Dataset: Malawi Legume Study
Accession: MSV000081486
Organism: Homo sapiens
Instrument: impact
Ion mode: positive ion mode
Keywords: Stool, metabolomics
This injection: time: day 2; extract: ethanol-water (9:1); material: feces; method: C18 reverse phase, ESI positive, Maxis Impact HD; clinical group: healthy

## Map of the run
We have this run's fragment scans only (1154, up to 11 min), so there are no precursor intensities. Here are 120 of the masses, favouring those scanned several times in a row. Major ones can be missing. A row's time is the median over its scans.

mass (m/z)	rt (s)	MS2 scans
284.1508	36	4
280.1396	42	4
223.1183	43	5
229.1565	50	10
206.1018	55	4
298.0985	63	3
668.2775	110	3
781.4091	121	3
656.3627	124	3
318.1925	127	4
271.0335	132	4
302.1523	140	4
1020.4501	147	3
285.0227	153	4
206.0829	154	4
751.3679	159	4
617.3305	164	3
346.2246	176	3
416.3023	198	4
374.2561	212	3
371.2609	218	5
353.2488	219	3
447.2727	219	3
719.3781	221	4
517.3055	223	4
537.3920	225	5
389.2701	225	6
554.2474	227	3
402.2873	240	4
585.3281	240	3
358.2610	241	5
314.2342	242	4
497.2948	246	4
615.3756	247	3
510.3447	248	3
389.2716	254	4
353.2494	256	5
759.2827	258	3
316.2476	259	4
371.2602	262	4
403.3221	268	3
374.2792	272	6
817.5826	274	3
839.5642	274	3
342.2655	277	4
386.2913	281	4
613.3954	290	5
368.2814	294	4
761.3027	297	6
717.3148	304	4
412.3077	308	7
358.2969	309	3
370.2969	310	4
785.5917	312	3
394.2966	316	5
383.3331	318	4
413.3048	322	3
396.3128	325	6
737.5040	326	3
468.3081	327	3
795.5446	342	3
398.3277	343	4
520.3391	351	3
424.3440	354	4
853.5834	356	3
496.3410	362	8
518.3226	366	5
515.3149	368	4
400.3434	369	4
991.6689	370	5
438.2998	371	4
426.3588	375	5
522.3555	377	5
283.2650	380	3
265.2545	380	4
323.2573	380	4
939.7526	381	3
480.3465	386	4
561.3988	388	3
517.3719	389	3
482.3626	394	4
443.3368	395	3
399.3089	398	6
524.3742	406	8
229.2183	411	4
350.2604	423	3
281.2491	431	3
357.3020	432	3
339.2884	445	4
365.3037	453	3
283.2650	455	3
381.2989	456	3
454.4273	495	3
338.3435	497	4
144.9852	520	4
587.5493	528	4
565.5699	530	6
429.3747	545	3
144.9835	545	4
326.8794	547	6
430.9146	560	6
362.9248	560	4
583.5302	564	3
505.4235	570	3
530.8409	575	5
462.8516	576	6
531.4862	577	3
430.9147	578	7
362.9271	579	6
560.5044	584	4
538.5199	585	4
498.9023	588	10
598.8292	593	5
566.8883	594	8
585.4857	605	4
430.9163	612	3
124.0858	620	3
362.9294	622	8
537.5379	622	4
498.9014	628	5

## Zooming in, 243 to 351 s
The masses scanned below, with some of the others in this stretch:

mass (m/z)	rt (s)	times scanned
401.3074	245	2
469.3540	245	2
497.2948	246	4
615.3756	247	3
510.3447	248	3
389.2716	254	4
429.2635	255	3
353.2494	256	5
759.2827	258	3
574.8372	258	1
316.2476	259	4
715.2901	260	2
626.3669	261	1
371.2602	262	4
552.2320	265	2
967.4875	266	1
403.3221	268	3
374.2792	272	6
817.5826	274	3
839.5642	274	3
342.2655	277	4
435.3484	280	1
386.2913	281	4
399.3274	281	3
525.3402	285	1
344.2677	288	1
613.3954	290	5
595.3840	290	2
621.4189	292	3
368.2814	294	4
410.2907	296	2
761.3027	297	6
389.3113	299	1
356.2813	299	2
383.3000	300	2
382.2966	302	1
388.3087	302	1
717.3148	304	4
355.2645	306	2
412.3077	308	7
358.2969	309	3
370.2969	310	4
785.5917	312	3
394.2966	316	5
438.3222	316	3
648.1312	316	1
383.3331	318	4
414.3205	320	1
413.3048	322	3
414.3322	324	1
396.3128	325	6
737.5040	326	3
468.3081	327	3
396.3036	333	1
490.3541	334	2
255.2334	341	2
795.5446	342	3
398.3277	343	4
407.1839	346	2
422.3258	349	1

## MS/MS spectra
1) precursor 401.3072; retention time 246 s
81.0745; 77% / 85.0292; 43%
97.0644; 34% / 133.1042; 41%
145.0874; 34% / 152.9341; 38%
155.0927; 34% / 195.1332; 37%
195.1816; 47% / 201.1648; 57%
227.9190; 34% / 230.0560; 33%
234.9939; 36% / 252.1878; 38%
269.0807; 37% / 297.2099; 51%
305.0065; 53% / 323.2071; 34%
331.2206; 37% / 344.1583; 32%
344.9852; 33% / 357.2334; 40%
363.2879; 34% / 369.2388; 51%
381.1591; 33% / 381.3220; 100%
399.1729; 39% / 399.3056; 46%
Ion formula probably C26H41O3+. A better scan would help confirm this. Some main peaks are unassigned, so the spectrum may be mixed.

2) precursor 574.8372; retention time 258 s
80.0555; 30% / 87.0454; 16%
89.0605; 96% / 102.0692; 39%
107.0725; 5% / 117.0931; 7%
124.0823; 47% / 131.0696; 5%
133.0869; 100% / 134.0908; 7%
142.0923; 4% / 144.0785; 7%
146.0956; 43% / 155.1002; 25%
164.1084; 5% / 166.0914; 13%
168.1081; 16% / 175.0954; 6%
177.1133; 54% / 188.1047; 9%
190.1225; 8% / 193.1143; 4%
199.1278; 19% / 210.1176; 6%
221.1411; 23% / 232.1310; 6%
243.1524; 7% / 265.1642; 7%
Fragments with one fitting formula: 89.0605 C4H9O2+, 87.0454 C4H7O2+. Often a marker: 89.0605 (polyethylene glycol unit); isomers are possible. Formula: undetermined. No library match.

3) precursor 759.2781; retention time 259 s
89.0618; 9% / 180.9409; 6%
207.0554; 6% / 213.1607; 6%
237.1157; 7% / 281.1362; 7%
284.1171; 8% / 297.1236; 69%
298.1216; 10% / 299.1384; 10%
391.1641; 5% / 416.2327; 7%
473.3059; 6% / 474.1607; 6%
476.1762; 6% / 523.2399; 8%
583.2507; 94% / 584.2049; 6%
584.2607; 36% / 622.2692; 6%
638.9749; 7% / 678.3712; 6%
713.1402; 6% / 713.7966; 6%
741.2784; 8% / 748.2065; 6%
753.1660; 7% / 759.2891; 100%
Ion formula probably C36H48NaO16+. A better scan would help confirm this.
Assigned peaks: m/z 281.1362 C13H22NaO5+ | m/z 297.1236 C20H18NaO+ | m/z 299.1384 C20H20NaO+ | m/z 583.2507 C30H40NaO10+ | m/z 741.2784 C36H46NaO15+ | m/z 759.2891 C36H48NaO16+ (precursor)

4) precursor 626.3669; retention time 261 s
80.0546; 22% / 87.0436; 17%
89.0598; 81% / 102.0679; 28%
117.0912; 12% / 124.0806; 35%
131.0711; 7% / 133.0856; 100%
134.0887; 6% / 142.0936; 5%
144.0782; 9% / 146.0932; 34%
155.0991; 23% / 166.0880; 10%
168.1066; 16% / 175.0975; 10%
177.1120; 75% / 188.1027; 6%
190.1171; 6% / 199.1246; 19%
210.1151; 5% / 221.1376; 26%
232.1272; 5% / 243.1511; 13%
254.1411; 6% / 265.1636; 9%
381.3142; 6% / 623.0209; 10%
Fragments with one fitting formula: 131.0711 C6H11O3+, 89.0598 C4H9O2+, 87.0436 C4H7O2+. Often a marker: 89.0598 (polyethylene glycol unit); isomers are possible. Formula: undetermined. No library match.

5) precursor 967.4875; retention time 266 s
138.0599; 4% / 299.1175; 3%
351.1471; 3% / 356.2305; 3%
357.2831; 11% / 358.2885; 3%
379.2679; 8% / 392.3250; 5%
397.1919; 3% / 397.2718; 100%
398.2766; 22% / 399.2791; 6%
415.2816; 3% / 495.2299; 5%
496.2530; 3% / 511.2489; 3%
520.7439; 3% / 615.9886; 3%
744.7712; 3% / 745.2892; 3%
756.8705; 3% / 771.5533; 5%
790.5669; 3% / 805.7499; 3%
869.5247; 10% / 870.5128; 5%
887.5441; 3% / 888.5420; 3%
Ion formula C48H80NaO14S2+; adduct and structure open. Class: Steroids and steroid derivatives.
Assigned peaks: m/z 357.2831 C21H41O2S+ | m/z 771.5533 C45H80NaO6S+ | m/z 869.5247 C48H78NaO10S+

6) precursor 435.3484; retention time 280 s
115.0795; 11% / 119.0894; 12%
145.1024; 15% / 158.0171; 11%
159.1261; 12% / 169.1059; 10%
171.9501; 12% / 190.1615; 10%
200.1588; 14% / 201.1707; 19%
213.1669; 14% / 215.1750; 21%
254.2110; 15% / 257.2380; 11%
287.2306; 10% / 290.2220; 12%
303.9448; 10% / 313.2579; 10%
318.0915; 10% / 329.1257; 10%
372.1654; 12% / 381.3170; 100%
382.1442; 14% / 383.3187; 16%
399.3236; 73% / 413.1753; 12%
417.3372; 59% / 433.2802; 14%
Ion formula C27H47O4+; adduct and structure open.
Assigned peaks: m/z 145.1024 C11H13+ | m/z 381.3170 C27H41O+ | m/z 399.3236 C27H43O2+ | m/z 417.3372 C27H45O3+

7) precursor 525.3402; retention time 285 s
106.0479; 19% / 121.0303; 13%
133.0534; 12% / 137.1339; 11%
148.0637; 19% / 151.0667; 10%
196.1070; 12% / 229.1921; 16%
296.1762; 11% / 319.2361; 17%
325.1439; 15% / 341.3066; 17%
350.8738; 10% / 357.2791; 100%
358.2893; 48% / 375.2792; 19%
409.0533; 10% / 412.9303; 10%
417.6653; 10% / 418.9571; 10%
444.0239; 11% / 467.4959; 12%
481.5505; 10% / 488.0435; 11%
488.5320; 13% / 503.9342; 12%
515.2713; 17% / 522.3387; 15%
Ion formula probably C29H49O8+. A better scan would help confirm this. Some main peaks are unassigned, so the spectrum may be mixed.

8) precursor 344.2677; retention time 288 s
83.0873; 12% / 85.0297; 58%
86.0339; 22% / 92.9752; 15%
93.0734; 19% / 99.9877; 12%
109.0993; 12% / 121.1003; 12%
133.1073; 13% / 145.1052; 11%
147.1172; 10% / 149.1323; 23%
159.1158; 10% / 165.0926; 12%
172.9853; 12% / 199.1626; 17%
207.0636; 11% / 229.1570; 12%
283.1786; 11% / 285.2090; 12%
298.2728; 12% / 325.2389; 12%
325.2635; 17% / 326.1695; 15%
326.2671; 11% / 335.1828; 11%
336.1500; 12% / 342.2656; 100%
Fragments with one fitting formula: 149.1323 C11H17+, 147.1172 C11H15+, 85.0297 C4H5O2+. Formula: undetermined. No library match.

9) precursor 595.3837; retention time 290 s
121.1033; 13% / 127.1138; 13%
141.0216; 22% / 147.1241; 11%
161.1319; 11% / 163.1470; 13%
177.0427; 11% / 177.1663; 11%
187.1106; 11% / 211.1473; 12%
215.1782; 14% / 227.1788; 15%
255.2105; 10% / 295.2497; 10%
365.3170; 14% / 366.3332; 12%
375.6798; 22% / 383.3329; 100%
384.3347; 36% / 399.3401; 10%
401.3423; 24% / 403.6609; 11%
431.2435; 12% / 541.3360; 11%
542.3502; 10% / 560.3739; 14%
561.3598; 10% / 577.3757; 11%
Ion formula C33H55O9+; adduct and structure open.
Assigned peaks: m/z 161.1319 C12H17+ | m/z 163.1470 C12H19+ | m/z 187.1106 C13H15O+ | m/z 211.1473 C16H19+ | m/z 215.1782 C16H23+ | m/z 227.1788 C17H23+ | m/z 255.2105 C19H27+ | m/z 383.3329 C27H43O+ | m/z 401.3423 C27H45O2+ | m/z 541.3360 C29H49O9+ | m/z 577.3757 C33H53O8+

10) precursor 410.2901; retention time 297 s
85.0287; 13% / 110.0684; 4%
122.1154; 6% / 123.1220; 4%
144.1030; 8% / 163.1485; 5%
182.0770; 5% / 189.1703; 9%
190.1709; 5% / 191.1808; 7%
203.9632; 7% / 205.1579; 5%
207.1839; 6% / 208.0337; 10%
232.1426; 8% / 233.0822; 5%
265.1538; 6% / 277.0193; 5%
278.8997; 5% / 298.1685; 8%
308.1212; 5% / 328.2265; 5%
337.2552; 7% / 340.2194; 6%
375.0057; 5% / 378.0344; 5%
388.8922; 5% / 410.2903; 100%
acylcarnitine; CAR 16:3;O; C23H39NO5; [M+H]+.
Assigned peaks: m/z 85.0287 C4H5O2+ | m/z 144.1030 C7H14NO2+ | m/z 163.1485 C12H19+ | m/z 191.1808 C14H23+ | m/z 205.1579 C14H21O+ | m/z 328.2265 C21H30NO2+ | m/z 410.2903 C23H40NO5+ (precursor)

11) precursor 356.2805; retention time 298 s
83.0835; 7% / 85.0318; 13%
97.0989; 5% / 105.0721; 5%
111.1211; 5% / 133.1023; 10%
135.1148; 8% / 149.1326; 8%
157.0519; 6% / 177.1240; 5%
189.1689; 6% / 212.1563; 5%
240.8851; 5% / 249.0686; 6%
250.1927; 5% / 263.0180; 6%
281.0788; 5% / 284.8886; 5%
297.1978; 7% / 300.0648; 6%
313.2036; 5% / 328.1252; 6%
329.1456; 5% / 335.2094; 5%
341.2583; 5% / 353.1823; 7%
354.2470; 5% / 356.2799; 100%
Ion formula probably C20H38NO4+. A better scan would help confirm this.

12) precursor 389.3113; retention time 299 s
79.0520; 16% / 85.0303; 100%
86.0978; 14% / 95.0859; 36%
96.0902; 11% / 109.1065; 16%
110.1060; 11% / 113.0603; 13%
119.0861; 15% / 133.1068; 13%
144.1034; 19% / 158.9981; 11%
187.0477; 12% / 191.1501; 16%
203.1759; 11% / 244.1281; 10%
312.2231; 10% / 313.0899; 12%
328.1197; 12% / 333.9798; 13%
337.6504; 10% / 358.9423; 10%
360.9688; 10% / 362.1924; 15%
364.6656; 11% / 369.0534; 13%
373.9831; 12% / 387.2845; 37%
Fragments with one fitting formula: 119.0861 C9H11+, 95.0859 C7H11+. Formula: undetermined. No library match.

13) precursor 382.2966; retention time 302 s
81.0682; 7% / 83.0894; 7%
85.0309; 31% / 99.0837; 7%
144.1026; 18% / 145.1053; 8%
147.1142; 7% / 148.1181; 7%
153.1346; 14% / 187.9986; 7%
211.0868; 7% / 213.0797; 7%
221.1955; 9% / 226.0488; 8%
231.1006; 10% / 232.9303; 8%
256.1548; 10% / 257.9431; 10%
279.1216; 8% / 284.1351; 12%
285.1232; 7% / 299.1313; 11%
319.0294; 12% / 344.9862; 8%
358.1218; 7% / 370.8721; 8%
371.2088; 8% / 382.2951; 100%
Ion formula probably C22H40NO4+. A better scan would help confirm this.

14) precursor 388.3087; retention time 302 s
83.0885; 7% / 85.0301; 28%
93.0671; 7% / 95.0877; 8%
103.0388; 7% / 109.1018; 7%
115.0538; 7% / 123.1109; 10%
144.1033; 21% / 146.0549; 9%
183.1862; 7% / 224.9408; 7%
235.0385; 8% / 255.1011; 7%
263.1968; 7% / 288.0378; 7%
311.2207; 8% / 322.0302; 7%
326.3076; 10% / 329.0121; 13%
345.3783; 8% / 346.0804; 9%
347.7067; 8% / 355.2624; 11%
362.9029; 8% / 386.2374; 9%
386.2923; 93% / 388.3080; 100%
Fragments with one fitting formula: 144.1033 C7H14NO2+, 109.1018 C8H13+, 103.0388 C4H7O3+. Formula: undetermined. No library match.

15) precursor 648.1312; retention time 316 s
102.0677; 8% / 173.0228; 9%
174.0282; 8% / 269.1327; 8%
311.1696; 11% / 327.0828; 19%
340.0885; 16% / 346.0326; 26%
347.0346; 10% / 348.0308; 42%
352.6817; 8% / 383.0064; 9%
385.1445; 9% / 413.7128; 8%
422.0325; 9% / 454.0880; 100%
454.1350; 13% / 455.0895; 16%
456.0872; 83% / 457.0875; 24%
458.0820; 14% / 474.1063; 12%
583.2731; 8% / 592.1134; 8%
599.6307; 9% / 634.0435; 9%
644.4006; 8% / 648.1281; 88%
Formula: undetermined. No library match.

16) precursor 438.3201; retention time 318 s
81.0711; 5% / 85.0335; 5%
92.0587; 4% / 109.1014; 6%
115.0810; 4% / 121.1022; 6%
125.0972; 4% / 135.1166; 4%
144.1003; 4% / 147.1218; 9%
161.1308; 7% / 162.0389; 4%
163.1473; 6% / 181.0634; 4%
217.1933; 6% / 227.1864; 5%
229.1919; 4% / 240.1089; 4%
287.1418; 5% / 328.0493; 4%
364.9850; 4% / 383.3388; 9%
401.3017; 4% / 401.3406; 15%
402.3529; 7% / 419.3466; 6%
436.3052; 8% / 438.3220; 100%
Ion formula probably C25H44NO5+. A better scan would help confirm this.

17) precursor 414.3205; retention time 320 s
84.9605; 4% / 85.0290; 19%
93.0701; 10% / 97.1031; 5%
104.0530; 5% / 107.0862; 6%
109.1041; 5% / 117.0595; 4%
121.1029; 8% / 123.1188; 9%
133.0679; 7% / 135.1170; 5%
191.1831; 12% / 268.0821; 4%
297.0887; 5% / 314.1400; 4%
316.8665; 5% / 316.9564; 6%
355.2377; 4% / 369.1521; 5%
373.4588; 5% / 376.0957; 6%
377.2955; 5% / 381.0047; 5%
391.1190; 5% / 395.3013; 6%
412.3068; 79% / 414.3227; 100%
Ion formula probably C23H44NO5+. This spectrum alone may not be enough to confirm it.

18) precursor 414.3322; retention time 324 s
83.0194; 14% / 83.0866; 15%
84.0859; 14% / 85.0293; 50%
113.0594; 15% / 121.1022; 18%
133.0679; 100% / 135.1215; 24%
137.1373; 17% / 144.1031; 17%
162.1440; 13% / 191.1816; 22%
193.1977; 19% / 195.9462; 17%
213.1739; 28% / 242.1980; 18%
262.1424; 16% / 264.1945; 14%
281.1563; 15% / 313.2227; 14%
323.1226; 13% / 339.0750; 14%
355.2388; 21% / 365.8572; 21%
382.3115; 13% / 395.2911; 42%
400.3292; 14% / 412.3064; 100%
Fragments with one fitting formula: 144.1031 C7H14NO2+, 121.1022 C9H13+, 85.0293 C4H5O2+, 83.0866 C6H11+. Formula: undetermined. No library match.

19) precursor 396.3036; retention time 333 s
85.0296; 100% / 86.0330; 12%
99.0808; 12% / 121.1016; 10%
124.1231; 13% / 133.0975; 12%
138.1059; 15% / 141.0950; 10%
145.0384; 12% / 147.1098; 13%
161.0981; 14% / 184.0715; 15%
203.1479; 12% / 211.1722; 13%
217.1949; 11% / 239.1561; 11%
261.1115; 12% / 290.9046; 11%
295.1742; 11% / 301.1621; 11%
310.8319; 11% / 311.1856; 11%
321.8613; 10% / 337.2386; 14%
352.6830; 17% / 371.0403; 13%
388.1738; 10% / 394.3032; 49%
Fragments with one fitting formula: 121.1016 C9H13+, 85.0296 C4H5O2+. Formula: undetermined. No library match.

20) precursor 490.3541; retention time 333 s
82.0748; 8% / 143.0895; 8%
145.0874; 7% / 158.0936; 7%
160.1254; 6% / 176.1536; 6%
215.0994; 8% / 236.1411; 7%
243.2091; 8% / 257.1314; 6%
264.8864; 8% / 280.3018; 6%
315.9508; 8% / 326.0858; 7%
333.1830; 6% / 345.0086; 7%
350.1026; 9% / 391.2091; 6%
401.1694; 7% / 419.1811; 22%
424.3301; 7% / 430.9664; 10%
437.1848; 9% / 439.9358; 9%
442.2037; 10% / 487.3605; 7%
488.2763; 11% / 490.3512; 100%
Formula: undetermined. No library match.

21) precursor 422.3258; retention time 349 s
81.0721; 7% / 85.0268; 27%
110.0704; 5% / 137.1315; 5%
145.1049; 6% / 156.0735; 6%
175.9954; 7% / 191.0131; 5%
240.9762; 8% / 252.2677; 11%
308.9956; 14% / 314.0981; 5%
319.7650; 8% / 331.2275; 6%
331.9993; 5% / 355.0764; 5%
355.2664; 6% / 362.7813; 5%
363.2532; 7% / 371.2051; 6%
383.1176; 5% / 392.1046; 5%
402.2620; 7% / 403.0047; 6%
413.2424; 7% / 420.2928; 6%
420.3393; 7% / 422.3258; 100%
Ion formula probably C25H44NO4+.

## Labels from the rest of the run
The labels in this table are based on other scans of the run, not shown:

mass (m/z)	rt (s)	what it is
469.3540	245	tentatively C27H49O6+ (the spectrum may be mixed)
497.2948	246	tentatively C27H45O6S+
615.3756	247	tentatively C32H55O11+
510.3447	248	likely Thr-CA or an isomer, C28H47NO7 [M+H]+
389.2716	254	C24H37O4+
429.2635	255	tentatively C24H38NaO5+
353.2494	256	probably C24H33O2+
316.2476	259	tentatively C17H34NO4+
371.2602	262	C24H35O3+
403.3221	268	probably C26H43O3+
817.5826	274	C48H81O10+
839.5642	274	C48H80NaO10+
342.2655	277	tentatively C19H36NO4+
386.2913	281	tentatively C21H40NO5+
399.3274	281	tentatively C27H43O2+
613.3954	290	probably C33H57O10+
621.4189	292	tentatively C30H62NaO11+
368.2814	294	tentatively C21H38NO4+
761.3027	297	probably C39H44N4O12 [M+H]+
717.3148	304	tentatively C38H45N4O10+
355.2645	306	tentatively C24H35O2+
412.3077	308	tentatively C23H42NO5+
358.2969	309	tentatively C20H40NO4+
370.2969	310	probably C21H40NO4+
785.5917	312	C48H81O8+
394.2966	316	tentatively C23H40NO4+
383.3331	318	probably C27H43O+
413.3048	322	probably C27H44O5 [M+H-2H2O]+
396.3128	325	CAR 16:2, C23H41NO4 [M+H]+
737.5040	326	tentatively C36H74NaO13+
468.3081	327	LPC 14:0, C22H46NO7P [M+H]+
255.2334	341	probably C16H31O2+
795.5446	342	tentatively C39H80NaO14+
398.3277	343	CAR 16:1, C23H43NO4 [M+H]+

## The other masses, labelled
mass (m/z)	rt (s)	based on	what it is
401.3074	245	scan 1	tentatively C26H41O3+ (the spectrum may be mixed)
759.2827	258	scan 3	tentatively C36H48NaO16+
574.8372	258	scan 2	unknown
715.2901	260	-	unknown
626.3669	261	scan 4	unknown
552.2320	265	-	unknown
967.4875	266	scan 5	C48H80NaO14S2+
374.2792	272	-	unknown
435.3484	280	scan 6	C27H47O4+
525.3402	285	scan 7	tentatively C29H49O8+ (the spectrum may be mixed)
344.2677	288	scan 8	unknown
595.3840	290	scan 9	C33H55O9+
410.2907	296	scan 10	CAR 16:3;O, C23H39NO5 [M+H]+
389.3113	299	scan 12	unknown
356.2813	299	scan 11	tentatively C20H38NO4+
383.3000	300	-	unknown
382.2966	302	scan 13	tentatively C22H40NO4+
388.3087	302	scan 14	unknown
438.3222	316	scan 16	tentatively C25H44NO5+
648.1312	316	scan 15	unknown
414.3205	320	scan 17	tentatively C23H44NO5+
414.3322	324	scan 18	unknown
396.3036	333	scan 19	unknown
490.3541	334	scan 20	unknown
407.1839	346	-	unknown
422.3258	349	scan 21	tentatively C25H44NO4+